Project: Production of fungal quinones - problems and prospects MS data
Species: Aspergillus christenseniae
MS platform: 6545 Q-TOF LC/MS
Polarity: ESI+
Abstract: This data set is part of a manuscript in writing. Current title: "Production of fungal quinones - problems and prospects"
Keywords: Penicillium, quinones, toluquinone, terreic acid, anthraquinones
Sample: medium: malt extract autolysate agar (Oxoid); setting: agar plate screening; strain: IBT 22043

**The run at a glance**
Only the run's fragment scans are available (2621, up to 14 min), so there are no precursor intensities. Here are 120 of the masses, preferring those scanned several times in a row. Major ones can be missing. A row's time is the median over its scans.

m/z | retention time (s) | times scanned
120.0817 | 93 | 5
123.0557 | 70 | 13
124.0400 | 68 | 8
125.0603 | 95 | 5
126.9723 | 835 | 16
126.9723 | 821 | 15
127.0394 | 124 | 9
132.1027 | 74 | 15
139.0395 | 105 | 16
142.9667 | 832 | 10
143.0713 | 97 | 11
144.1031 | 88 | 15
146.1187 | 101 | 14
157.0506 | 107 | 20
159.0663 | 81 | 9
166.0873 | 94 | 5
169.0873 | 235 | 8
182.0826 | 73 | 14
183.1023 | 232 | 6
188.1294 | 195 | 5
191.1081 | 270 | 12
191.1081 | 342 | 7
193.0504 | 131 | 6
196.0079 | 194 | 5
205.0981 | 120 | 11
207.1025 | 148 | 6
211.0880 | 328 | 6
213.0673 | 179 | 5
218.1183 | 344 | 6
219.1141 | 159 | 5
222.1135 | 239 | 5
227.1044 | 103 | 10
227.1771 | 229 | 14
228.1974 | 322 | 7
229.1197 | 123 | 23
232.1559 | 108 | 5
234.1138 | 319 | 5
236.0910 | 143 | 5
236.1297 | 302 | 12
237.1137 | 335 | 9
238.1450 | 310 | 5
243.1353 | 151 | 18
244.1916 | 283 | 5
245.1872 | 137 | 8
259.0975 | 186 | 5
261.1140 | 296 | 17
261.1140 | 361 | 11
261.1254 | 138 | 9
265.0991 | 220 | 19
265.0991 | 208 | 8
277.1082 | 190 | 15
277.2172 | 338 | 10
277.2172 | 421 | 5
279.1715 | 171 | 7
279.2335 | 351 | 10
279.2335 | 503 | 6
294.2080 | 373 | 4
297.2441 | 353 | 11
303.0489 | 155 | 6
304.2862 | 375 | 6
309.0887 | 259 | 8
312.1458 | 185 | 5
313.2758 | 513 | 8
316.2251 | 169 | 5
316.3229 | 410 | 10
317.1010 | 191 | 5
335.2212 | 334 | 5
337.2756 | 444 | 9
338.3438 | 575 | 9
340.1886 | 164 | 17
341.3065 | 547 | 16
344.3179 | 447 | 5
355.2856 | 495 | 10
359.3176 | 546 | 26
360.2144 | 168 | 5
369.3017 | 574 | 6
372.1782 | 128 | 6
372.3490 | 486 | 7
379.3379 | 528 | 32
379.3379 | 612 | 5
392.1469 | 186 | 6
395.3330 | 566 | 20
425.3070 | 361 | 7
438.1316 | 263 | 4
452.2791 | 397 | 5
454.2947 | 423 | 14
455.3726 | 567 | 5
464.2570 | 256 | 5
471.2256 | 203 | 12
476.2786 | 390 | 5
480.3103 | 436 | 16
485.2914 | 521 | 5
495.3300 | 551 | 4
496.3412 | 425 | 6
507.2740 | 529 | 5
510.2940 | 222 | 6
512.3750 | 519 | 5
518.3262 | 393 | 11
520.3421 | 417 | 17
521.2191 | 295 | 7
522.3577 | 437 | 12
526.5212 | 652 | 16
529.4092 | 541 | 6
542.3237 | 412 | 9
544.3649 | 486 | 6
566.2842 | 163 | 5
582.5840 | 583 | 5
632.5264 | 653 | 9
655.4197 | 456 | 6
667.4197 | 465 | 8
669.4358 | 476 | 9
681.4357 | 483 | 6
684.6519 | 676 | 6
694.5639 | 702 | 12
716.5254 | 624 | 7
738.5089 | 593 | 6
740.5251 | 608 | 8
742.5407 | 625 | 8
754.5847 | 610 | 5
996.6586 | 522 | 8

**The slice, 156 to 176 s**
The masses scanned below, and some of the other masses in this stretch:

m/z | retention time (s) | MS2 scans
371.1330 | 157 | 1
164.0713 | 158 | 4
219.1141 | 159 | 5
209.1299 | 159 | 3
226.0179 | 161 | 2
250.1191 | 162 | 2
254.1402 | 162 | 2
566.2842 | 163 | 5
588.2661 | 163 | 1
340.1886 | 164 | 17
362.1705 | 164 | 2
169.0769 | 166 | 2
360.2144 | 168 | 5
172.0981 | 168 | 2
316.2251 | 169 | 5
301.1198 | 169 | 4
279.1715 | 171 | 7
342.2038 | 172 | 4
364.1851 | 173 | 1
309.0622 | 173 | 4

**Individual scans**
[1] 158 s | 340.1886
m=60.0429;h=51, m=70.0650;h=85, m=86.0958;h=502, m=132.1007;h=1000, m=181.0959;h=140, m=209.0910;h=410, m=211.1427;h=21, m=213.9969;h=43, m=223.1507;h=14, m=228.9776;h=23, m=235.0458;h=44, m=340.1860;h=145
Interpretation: Ion C16H26N3O5+, likely [M+H]+ of C16H25N3O5; structure open.
Ranked candidates for C16H25N3O5 [M+H]+:
- CC(C)CC(NC(=O)C1CCCN1C(=O)C1CCC(=O)N1)C(=O)O (in silico), p=0.08
- CCC(C)C(NC(=O)C1CCCN1C(=O)C1CCC(=O)N1)C(=O)O (in silico), p=0.06
- not listed, p=0.86
Fragment ions:
- m/z 340.1860 C16H26N3O5+ (precursor)
- m/z 209.0910 C10H13N2O3+
- m/z 181.0959 C9H13N2O2+
- m/z 132.1007 C6H14NO2+
- m/z 86.0958 C5H12N+
- m/z 70.0650 C4H8N+

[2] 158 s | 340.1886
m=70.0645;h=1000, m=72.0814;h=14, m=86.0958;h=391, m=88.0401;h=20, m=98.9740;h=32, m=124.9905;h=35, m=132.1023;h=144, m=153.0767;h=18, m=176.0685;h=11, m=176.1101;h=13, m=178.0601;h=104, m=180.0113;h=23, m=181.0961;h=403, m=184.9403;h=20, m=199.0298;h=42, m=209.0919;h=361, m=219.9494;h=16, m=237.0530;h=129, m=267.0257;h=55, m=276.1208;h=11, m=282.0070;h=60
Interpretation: Ion formula C16H26N3O5+; adduct and structure open. This scan alone may not settle the call.
Fragment ions:
- m/z 181.0961 C9H13N2O2+
- m/z 178.0601 C8H8N3O2+
- m/z 86.0958 C5H12N+
- m/z 70.0645 C4H8N+

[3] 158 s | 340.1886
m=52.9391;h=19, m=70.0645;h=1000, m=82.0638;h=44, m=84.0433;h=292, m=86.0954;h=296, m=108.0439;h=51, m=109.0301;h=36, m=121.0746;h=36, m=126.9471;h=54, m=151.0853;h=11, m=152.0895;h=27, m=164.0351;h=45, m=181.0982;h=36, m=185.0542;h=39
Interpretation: Ion formula C16H26N3O5+; adduct and structure open.
Fragment ions:
- m/z 108.0439 C6H6NO+
- m/z 86.0954 C5H12N+
- m/z 84.0433 C4H6NO+
- m/z 82.0638 C5H8N+
- m/z 70.0645 C4H8N+

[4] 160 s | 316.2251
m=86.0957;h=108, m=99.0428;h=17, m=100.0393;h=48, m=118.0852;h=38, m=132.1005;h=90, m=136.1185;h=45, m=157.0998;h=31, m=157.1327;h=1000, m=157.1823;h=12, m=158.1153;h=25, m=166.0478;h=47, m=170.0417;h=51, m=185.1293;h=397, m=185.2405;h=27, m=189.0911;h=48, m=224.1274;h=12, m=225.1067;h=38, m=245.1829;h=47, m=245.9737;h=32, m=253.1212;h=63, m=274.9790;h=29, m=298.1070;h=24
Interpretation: Ion C15H30N3O4+, likely [M+H]+ of C15H29N3O4; structure open.
Ranked candidates for C15H29N3O4 [M+H]+:
- Leu-Ala-Leu, CC(C)CC(N)C(=O)NC(C)C(=O)NC(CC(C)C)C(=O)O, p=0.06
- Ala-Ile-Ile, CCC(C)C(NC(=O)C(NC(=O)C(C)N)C(C)CC)C(=O)O, p=0.03
- Ala-Leu-Ile, CCC(C)C(NC(=O)C(CC(C)C)NC(=O)C(C)N)C(=O)O, p=0.03
- not listed, p=0.88
Fragment ions:
- m/z 245.1829 C12H25N2O3+ (C3H5NO lost)
- m/z 166.0478 C8H8NO3+
- m/z 157.1327 C8H17N2O+
- m/z 132.1005 C6H14NO2+
- m/z 100.0393 C4H6NO2+
- m/z 86.0957 C5H12N+

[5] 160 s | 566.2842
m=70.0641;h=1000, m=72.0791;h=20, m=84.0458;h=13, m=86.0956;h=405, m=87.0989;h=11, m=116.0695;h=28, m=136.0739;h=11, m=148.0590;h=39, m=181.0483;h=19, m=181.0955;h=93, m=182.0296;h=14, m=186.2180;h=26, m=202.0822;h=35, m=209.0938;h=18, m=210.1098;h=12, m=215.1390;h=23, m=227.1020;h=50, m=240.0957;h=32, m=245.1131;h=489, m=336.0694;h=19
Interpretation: Small ions: 86.0956 C5H12N+, 70.0641 C4H8N+.

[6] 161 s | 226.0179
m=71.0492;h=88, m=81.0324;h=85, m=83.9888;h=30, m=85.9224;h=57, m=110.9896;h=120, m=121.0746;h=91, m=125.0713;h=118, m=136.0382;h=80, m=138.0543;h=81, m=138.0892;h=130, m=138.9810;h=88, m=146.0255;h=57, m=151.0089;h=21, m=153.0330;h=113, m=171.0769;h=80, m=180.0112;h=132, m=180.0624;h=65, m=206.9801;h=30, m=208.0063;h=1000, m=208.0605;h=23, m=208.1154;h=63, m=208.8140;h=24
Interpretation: Ion formula C9H8NO4S+; adduct and structure open. This scan alone may not settle the call.

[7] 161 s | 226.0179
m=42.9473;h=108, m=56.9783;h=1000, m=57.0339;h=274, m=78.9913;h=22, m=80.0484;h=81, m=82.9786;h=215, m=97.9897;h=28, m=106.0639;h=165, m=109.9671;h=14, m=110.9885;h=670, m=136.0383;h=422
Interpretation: Ion C9H8NO4S+, likely [M+H]+ of C9H7NO4S; structure open. This scan alone may not settle the call.
Ranked candidates for C9H7NO4S [M+H]+:
- 8-hydroxyquinoline-5-sulfonic acid, O=S(=O)(O)c1ccc(O)c2ncccc12, p=0.11
- not listed, p=0.89
Fragment ions:
- m/z 136.0383 C7H6NO2+ (C2H2O2S lost)
- m/z 110.9885 C5H3OS+
- m/z 106.0639 C7H8N+
- m/z 82.9786 H3O3S+
- m/z 80.0484 C5H6N+
- m/z 57.0339 C3H5O+
- m/z 56.9783 C2HS+

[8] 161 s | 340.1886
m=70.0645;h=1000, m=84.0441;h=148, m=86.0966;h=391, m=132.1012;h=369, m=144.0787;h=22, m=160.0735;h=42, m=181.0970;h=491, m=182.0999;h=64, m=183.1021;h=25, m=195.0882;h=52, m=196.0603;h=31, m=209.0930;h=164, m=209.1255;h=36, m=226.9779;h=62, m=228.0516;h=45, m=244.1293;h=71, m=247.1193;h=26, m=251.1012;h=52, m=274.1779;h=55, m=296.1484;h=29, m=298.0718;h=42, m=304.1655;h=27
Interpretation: [M+H]+ of C16H25N3O5; a weak lead is CCC(C)C(NC(=O)C1CCC(=O)N1)C(=O)N1CCCC1C(=O)O or something close to it.
Ranked candidates for C16H25N3O5 [M+H]+:
- CCC(C)C(NC(=O)C1CCC(=O)N1)C(=O)N1CCCC1C(=O)O, p=0.06
- CC(C)CC(NC(=O)C1CCCN1C(=O)C1CCC(=O)N1)C(=O)O (in silico), p=0.03
- CCC(C)C(NC(=O)C1CCCN1C(=O)C1CCC(=O)N1)C(=O)O (in silico), p=0.03
- not listed, p=0.88
Fragment ions:
- m/z 251.1012 C12H15N2O4+ (C4H11NO lost)
- m/z 209.0930 C13H11N3+•
- m/z 132.1012 C6H14NO2+
- m/z 86.0966 C5H12N+
- m/z 84.0441 C4H6NO+
- m/z 70.0645 C4H8N+

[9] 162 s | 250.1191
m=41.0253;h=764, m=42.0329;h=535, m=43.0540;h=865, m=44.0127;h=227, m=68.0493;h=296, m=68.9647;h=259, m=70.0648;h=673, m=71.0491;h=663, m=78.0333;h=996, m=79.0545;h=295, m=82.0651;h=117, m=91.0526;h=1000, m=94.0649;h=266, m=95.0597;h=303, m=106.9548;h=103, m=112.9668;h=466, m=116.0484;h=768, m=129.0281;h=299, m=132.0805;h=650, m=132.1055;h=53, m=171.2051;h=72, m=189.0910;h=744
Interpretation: Tentative composition C12H16N3O3+. This scan alone may not settle the call.
Fragment ions:
- m/z 132.0805 C9H10N+
- m/z 129.0281 C4H5N2O3+
- m/z 116.0484 C8H6N+
- m/z 95.0597 C5H7N2+
- m/z 94.0649 C6H8N+
- m/z 91.0526 C7H7+
- m/z 82.0651 C5H8N+
- m/z 79.0545 C6H7+
- m/z 78.0333 C5H4N+
- m/z 71.0491 C4H7O+
- m/z 70.0648 C4H8N+
- m/z 68.0493 C4H6N+
- m/z 44.0127 CH2NO+
- m/z 43.0540 C3H7+
- m/z 42.0329 C2H4N+

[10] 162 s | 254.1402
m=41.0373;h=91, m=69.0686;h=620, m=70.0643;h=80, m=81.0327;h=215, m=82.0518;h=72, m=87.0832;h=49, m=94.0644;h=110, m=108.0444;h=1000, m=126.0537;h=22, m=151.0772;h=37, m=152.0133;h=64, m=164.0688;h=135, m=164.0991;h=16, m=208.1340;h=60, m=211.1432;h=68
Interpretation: Ion formula C13H20NO4+; adduct and structure open.
Fragment ions:
- m/z 164.0688 C9H10NO2+ (C4H10O2 lost)
- m/z 108.0444 C6H6NO+
- m/z 94.0644 C6H8N+
- m/z 81.0327 C5H5O+
- m/z 70.0643 C4H8N+
- m/z 69.0686 C5H9+
- m/z 41.0373 C3H5+

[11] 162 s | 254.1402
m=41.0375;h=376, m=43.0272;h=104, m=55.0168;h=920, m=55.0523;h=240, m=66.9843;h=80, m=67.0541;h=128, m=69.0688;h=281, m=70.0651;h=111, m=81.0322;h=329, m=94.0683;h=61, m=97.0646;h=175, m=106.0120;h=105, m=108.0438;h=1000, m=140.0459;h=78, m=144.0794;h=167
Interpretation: Tentative composition C13H20NO4+.
Fragment ions:
- m/z 144.0794 C10H10N+
- m/z 108.0438 C6H6NO+
- m/z 106.0120 C2H4NO4+
- m/z 97.0646 C6H9O+
- m/z 81.0322 C5H5O+
- m/z 70.0651 C4H8N+
- m/z 69.0688 C5H9+
- m/z 67.0541 C5H7+
- m/z 55.0168 C3H3O+
- m/z 41.0375 C3H5+

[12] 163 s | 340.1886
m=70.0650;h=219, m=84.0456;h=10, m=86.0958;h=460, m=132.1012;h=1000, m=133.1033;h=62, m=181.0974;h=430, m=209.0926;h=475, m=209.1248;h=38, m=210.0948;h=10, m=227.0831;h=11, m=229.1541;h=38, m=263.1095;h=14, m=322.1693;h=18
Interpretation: Ion C16H26N3O5+, likely [M+H]+ of C16H25N3O5; structure open.
Ranked candidates for C16H25N3O5 [M+H]+:
- CC(C)CC(NC(=O)C1CCCN1C(=O)C1CCC(=O)N1)C(=O)O (in silico), p=0.08
- CCC(C)C(NC(=O)C1CCCN1C(=O)C1CCC(=O)N1)C(=O)O (in silico), p=0.06
- not listed, p=0.86
Fragment ions:
- m/z 209.0926 C13H11N3+•
- m/z 132.1012 C6H14NO2+
- m/z 86.0958 C5H12N+
- m/z 70.0650 C4H8N+

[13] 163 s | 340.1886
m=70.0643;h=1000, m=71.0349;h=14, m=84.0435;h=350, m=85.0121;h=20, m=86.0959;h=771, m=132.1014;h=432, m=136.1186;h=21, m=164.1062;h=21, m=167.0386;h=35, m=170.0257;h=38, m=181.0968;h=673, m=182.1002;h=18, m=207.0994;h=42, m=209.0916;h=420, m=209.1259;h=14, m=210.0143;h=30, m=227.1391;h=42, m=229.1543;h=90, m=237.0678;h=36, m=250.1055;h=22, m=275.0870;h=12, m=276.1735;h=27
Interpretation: [M+H]+ of C16H25N3O5; a weak lead is CCC(C)C(NC(=O)C1CCC(=O)N1)C(=O)N1CCCC1C(=O)O or something close to it.
Ranked candidates for C16H25N3O5 [M+H]+:
- CCC(C)C(NC(=O)C1CCC(=O)N1)C(=O)N1CCCC1C(=O)O, p=0.06
- CC(C)CC(NC(=O)C1CCCN1C(=O)C1CCC(=O)N1)C(=O)O (in silico), p=0.03
- CCC(C)C(NC(=O)C1CCCN1C(=O)C1CCC(=O)N1)C(=O)O (in silico), p=0.03
- not listed, p=0.88
Fragment ions:
- m/z 229.1543 C11H21N2O3+
- m/z 209.0916 C10H13N2O3+
- m/z 207.0994 C12H15O3+
- m/z 181.0968 C9H13N2O2+
- m/z 132.1014 C6H14NO2+
- m/z 86.0959 C5H12N+
- m/z 84.0435 C4H6NO+
- m/z 70.0643 C4H8N+

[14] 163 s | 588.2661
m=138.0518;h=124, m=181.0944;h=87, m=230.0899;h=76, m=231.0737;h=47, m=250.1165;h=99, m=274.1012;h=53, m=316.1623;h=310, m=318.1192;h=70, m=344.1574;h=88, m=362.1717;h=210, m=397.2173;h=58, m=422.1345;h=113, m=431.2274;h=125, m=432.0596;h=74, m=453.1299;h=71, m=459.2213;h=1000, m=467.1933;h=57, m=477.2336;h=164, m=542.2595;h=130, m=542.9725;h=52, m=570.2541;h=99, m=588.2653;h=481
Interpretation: Formula only (level 4): C28H36F2N7O3P, [M+H]+.
Fragment ions:
- m/z 588.2653 C28H37F2N7O3P+ (precursor)
- m/z 467.1933 C23H28N6O3P+

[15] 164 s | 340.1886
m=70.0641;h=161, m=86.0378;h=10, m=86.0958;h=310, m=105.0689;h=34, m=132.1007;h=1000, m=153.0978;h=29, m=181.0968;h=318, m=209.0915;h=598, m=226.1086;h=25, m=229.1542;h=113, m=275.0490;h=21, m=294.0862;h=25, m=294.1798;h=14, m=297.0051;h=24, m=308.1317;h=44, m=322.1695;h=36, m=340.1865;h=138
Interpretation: Ion C16H26N3O5+, likely [M+H]+ of C16H25N3O5; structure open.
Ranked candidates for C16H25N3O5 [M+H]+:
- CCC(C)C(NC(=O)C1CCCN1C(=O)C1CCC(=O)N1)C(=O)O (in silico), p=0.07
- CC(C)CC(NC(=O)C1CCCN1C(=O)C1CCC(=O)N1)C(=O)O (in silico), p=0.04
- not listed, p=0.89
Fragment ions:
- m/z 340.1865 C16H26N3O5+ (precursor)
- m/z 229.1542 C11H21N2O3+
- m/z 209.0915 C10H13N2O3+
- m/z 181.0968 C9H13N2O2+
- m/z 132.1007 C6H14NO2+
- m/z 86.0958 C5H12N+
- m/z 70.0641 C4H8N+

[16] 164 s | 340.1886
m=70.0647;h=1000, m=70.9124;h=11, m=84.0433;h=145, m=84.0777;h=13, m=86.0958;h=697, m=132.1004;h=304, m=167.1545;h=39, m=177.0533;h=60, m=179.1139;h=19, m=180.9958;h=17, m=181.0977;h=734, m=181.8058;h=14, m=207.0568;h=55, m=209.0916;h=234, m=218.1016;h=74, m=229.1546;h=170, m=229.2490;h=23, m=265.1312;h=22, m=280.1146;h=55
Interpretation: [M+H]+ of C16H25N3O5; a weak lead is CCC(C)C(NC(=O)C1CCC(=O)N1)C(=O)N1CCCC1C(=O)O or something close to it.
Ranked candidates for C16H25N3O5 [M+H]+:
- CCC(C)C(NC(=O)C1CCC(=O)N1)C(=O)N1CCCC1C(=O)O, p=0.06
- CC(C)CC(NC(=O)C1CCCN1C(=O)C1CCC(=O)N1)C(=O)O (in silico), p=0.03
- CCC(C)C(NC(=O)C1CCCN1C(=O)C1CCC(=O)N1)C(=O)O (in silico), p=0.03
- not listed, p=0.88
Fragment ions:
- m/z 280.1146 C14H18NO5+ (C2H8N2 lost)
- m/z 229.1546 C14H19N3+•
- m/z 218.1016 C9H16NO5+
- m/z 209.0916 C10H13N2O3+
- m/z 177.0533 C10H9O3+
- m/z 132.1004 C6H14NO2+
- m/z 86.0958 C5H12N+
- m/z 84.0433 C4H6NO+
- m/z 70.0647 C4H8N+

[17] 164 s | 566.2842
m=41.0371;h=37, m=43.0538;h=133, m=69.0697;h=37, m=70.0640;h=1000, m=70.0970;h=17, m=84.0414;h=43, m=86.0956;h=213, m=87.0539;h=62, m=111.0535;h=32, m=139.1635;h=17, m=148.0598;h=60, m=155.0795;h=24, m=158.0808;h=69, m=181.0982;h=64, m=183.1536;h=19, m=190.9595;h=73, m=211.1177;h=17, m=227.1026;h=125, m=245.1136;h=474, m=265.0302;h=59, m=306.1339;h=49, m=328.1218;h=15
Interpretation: Small ions: 158.0808 C7H12NO3+, 87.0539 C3H7N2O+, 86.0956 C5H12N+, 70.0640 C4H8N+, 43.0538 C3H7+.

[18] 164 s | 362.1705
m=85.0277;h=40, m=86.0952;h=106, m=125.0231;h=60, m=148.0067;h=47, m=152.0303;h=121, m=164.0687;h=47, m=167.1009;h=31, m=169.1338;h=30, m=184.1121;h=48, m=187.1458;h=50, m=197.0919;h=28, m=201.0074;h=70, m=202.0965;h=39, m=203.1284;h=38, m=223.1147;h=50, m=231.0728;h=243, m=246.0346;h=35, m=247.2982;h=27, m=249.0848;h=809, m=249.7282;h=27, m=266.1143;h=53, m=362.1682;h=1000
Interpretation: Elutes with scan 8, and together they fit one molecule, C16H25N3O5, as [M+H]+ there and [M+Na]+ here. That would make the ion C16H25N3NaO5+.
Fragment ions:
- m/z 362.1682 C16H25N3NaO5+ (precursor)
- m/z 249.0848 C12H13N2O4+
- m/z 246.0346 C10H9NNaO5+
- m/z 231.0728 C10H12N2NaO3+
- m/z 202.0965 C11H12N3O+
- m/z 187.1458 C14H19+
- m/z 164.0687 C9H10NO2+
- m/z 152.0303 C5H7NNaO3+
- m/z 125.0231 C6H5O3+
- m/z 86.0952 C5H12N+
- m/z 85.0277 C4H5O2+

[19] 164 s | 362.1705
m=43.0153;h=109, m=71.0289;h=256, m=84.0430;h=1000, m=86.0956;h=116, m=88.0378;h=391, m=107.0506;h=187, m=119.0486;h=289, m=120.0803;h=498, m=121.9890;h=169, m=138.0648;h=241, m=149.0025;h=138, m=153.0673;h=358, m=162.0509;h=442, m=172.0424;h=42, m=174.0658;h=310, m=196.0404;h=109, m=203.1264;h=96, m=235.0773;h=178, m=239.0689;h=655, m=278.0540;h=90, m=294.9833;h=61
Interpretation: Comes out with scan 8, and together they fit one molecule, C16H25N3O5, as [M+H]+ there and [M+Na]+ here. [M+Na]+ of C16H25N3O5; a weak lead is CCC(C)C(NC(=O)C1CCC(=O)N1)C(=O)N1CCCC1C(=O)O or something close to it. This ion alone may not settle the call.
Fragment ions:
- m/z 203.1264 C10H19O4+
- m/z 174.0658 C9H8N3O+
- m/z 162.0509 C7H9NNaO2+
- m/z 138.0648 C6H8N3O+
- m/z 120.0803 C8H10N+
- m/z 119.0486 C8H7O+
- m/z 88.0378 C3H6NO2+
- m/z 86.0956 C5H12N+
- m/z 84.0430 C4H6NO+

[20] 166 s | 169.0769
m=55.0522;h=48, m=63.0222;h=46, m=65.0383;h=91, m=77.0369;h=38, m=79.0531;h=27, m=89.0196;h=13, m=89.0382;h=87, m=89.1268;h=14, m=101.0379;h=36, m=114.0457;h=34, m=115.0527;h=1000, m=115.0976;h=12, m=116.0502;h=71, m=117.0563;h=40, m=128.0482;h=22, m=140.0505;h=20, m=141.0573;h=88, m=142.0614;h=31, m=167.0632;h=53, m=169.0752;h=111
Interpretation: Tentatively Norharman, c1ccc2c(c1)[nH]c1cnccc12 (C11H8N2, [M+H]+). Class: Indoles and derivatives.
Ranked candidates for C11H8N2 [M+H]+:
- Norharman, c1ccc2c(c1)[nH]c1cnccc12, p=0.57
- 5-Carboline, c1ccc2c(c1)[nH]c1ccncc12, p=0.05
- not listed, p=0.38
Fragment ions:
- m/z 169.0752 C11H9N2+ (precursor)
- m/z 115.0527 C9H7+ (C2H2N2 lost)
- m/z 89.0382 C7H5+ (C4H4N2 lost)
- m/z 65.0383 C5H5+
- m/z 63.0222 C5H3+

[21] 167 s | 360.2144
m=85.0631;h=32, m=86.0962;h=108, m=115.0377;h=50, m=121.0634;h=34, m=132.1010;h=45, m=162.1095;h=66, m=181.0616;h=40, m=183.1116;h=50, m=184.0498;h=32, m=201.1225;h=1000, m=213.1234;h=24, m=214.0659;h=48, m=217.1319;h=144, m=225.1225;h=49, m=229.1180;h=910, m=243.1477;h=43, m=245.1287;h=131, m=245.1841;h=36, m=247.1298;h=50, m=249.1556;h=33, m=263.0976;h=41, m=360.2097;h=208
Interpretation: Ion C16H30N3O6+, likely [M+H]+ of C16H29N3O6; structure open.
Fragment ions:
- m/z 360.2097 C16H30N3O6+ (precursor)
- m/z 243.1477 C15H19N2O+
- m/z 229.1180 C13H15N3O+•
- m/z 225.1225 C11H17N2O3+
- m/z 217.1319 C13H17N2O+
- m/z 201.1225 C9H17N2O3+
- m/z 183.1116 C9H15N2O2+
- m/z 132.1010 C6H14NO2+
- m/z 115.0377 C5H7O3+
- m/z 86.0962 C5H12N+

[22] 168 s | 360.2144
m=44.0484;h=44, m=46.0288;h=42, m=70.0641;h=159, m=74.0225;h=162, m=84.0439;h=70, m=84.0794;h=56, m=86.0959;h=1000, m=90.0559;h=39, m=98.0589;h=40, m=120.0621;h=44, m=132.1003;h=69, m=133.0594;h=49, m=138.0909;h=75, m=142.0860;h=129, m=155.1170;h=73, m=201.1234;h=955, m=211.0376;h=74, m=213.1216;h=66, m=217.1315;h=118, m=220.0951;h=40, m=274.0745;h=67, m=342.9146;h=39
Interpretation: [M+H]+ of C16H29N3O6; a weak lead is Asp-Ile-Ile, CCC(C)C(NC(=O)C(NC(=O)C(N)CC(=O)O)C(C)CC)C(=O)O or something close to it.
Fragment ions:
- m/z 217.1315 C13H17N2O+
- m/z 213.1216 C10H17N2O3+
- m/z 155.1170 C8H15N2O+
- m/z 142.0860 C7H12NO2+
- m/z 138.0909 C8H12NO+
- m/z 133.0594 C4H9N2O3+
- m/z 132.1003 C6H14NO2+
- m/z 98.0589 C5H8NO+
- m/z 86.0959 C5H12N+
- m/z 84.0794 C5H10N+
- m/z 84.0439 C4H6NO+
- m/z 74.0225 C2H4NO2+
- m/z 70.0641 C4H8N+
- m/z 46.0288 CH4NO+
- m/z 44.0484 C2H6N+

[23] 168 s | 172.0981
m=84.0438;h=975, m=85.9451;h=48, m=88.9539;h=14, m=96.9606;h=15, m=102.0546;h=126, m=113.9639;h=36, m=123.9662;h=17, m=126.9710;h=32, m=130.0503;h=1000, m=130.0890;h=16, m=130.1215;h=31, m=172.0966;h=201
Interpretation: Ion formula C8H14NO3+; adduct and structure open. This scan alone may not settle the call.
Fragment ions:
- m/z 172.0966 C8H14NO3+ (precursor)
- m/z 102.0546 C4H8NO2+ (C4H6O lost)
- m/z 84.0438 C4H6NO+ (C4H8O2 lost)

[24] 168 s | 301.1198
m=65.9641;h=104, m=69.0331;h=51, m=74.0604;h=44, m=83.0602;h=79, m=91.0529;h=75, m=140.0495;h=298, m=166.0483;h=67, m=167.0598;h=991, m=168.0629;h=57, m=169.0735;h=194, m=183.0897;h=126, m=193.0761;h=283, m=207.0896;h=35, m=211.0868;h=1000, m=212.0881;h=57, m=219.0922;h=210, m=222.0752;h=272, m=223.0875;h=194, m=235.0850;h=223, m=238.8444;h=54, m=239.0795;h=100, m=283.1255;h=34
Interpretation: Ion formula C16H17N2O4+; adduct and structure open. This scan alone may not settle the call.

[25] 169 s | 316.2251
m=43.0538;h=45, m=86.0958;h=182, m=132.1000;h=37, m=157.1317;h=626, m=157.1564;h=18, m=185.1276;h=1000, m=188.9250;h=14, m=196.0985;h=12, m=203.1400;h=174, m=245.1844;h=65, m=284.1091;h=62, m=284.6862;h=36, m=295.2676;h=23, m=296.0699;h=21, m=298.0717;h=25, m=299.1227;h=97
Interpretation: Ion C15H30N3O4+, likely [M+H]+ of C15H29N3O4; structure open.
Ranked candidates for C15H29N3O4 [M+H]+:
- Leu-Ala-Leu, CC(C)CC(N)C(=O)NC(C)C(=O)NC(CC(C)C)C(=O)O, p=0.06
- Ala-Ile-Ile, CCC(C)C(NC(=O)C(NC(=O)C(C)N)C(C)CC)C(=O)O, p=0.03
- Ala-Leu-Ile, CCC(C)C(NC(=O)C(CC(C)C)NC(=O)C(C)N)C(=O)O, p=0.03
- not listed, p=0.88
Fragment ions:
- m/z 245.1844 C12H25N2O3+ (C3H5NO lost)
- m/z 203.1400 C12H17N3+•
- m/z 185.1276 C9H17N2O2+
- m/z 157.1317 C8H17N2O+
- m/z 86.0958 C5H12N+
- m/z 43.0538 C3H7+

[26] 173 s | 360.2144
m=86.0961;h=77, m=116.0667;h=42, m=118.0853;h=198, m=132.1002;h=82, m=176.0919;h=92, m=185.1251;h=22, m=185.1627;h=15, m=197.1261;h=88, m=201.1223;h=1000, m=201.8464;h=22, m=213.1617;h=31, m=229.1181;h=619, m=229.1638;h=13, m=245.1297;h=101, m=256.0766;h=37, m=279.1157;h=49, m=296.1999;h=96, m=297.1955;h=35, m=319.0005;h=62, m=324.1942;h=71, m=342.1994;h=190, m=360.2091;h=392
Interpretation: Tentative composition C16H30N3O6+.
Ranked candidates for C16H29N3O6 [M+H]+:
- Leu-Asp-Ile, CCC(C)C(NC(=O)C(CC(=O)O)NC(=O)C(N)CC(C)C)C(=O)O, p=0.08
- Glu-Val-Leu, CC(C)CC(NC(=O)C(NC(=O)C(N)CCC(=O)O)C(C)C)C(=O)O, p=0.08
- not listed, p=0.84
Fragment ions:
- m/z 360.2091 C16H30N3O6+ (precursor)
- m/z 342.1994 C16H28N3O5+ (H2O lost)
- m/z 229.1181 C13H15N3O+•
- m/z 201.1223 C9H17N2O3+
- m/z 197.1261 C10H17N2O2+
- m/z 132.1002 C6H14NO2+
- m/z 118.0853 C5H12NO2+
- m/z 86.0961 C5H12N+

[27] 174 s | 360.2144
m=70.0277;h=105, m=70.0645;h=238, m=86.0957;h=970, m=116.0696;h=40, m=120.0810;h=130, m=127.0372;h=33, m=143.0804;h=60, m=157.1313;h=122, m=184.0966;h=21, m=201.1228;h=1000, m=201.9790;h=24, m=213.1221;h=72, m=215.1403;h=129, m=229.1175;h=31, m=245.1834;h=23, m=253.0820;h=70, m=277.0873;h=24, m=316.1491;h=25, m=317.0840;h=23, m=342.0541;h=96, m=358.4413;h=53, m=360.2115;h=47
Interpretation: [M+H]+ of C16H29N3O6; a weak lead is Asp-Ile-Ile, CCC(C)C(NC(=O)C(NC(=O)C(N)CC(=O)O)C(C)CC)C(=O)O or something close to it.
Fragment ions:
- m/z 360.2115 C16H30N3O6+ (precursor)
- m/z 213.1221 C10H17N2O3+
- m/z 201.1228 C9H17N2O3+
- m/z 143.0804 C6H11N2O2+
- m/z 86.0957 C5H12N+
- m/z 70.0645 C4H8N+
- m/z 70.0277 C3H4NO+

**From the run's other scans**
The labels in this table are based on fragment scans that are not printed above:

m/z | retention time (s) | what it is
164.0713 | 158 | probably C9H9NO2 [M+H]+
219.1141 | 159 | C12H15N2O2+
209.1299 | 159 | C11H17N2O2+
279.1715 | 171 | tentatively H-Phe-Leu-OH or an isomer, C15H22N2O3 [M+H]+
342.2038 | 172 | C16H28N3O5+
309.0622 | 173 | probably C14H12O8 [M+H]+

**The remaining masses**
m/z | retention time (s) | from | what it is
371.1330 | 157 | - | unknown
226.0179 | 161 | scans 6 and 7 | probably C9H7NO4S [M+H]+
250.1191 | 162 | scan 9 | tentatively C12H16N3O3+
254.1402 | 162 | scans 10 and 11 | C13H20NO4+
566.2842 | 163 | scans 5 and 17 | unknown
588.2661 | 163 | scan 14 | probably C28H36F2N7O3P [M+H]+
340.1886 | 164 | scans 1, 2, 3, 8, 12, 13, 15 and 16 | tentatively CCC(C)C(NC(=O)C1CCC(=O)N1)C(=O)N1CCCC1C(=O)O or an isomer, C16H25N3O5 [M+H]+
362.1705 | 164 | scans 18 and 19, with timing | probably [M+Na]+ of the molecule that gives 340.1886 (tentatively CCC(C)C(NC(=O)C1CCC(=O)N1)C(=O)N1CCCC1C(=O)O or an isomer)
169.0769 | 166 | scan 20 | tentatively Norharman, C11H8N2 [M+H]+
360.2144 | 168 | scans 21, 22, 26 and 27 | tentatively Asp-Ile-Ile or an isomer, C16H29N3O6 [M+H]+
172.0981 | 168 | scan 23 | probably C8H14NO3+
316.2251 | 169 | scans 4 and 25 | probably C15H29N3O4 [M+H]+
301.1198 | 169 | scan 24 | probably C16H17N2O4+
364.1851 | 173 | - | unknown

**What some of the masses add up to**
- At 164 s, 2 masses probably come from one molecule, tentatively CCC(C)C(NC(=O)C1CCC(=O)N1)C(=O)N1CCCC1C(=O)O or an isomer (C16H25N3O5): 340.1886 [M+H]+ and 362.1705 [M+Na]+.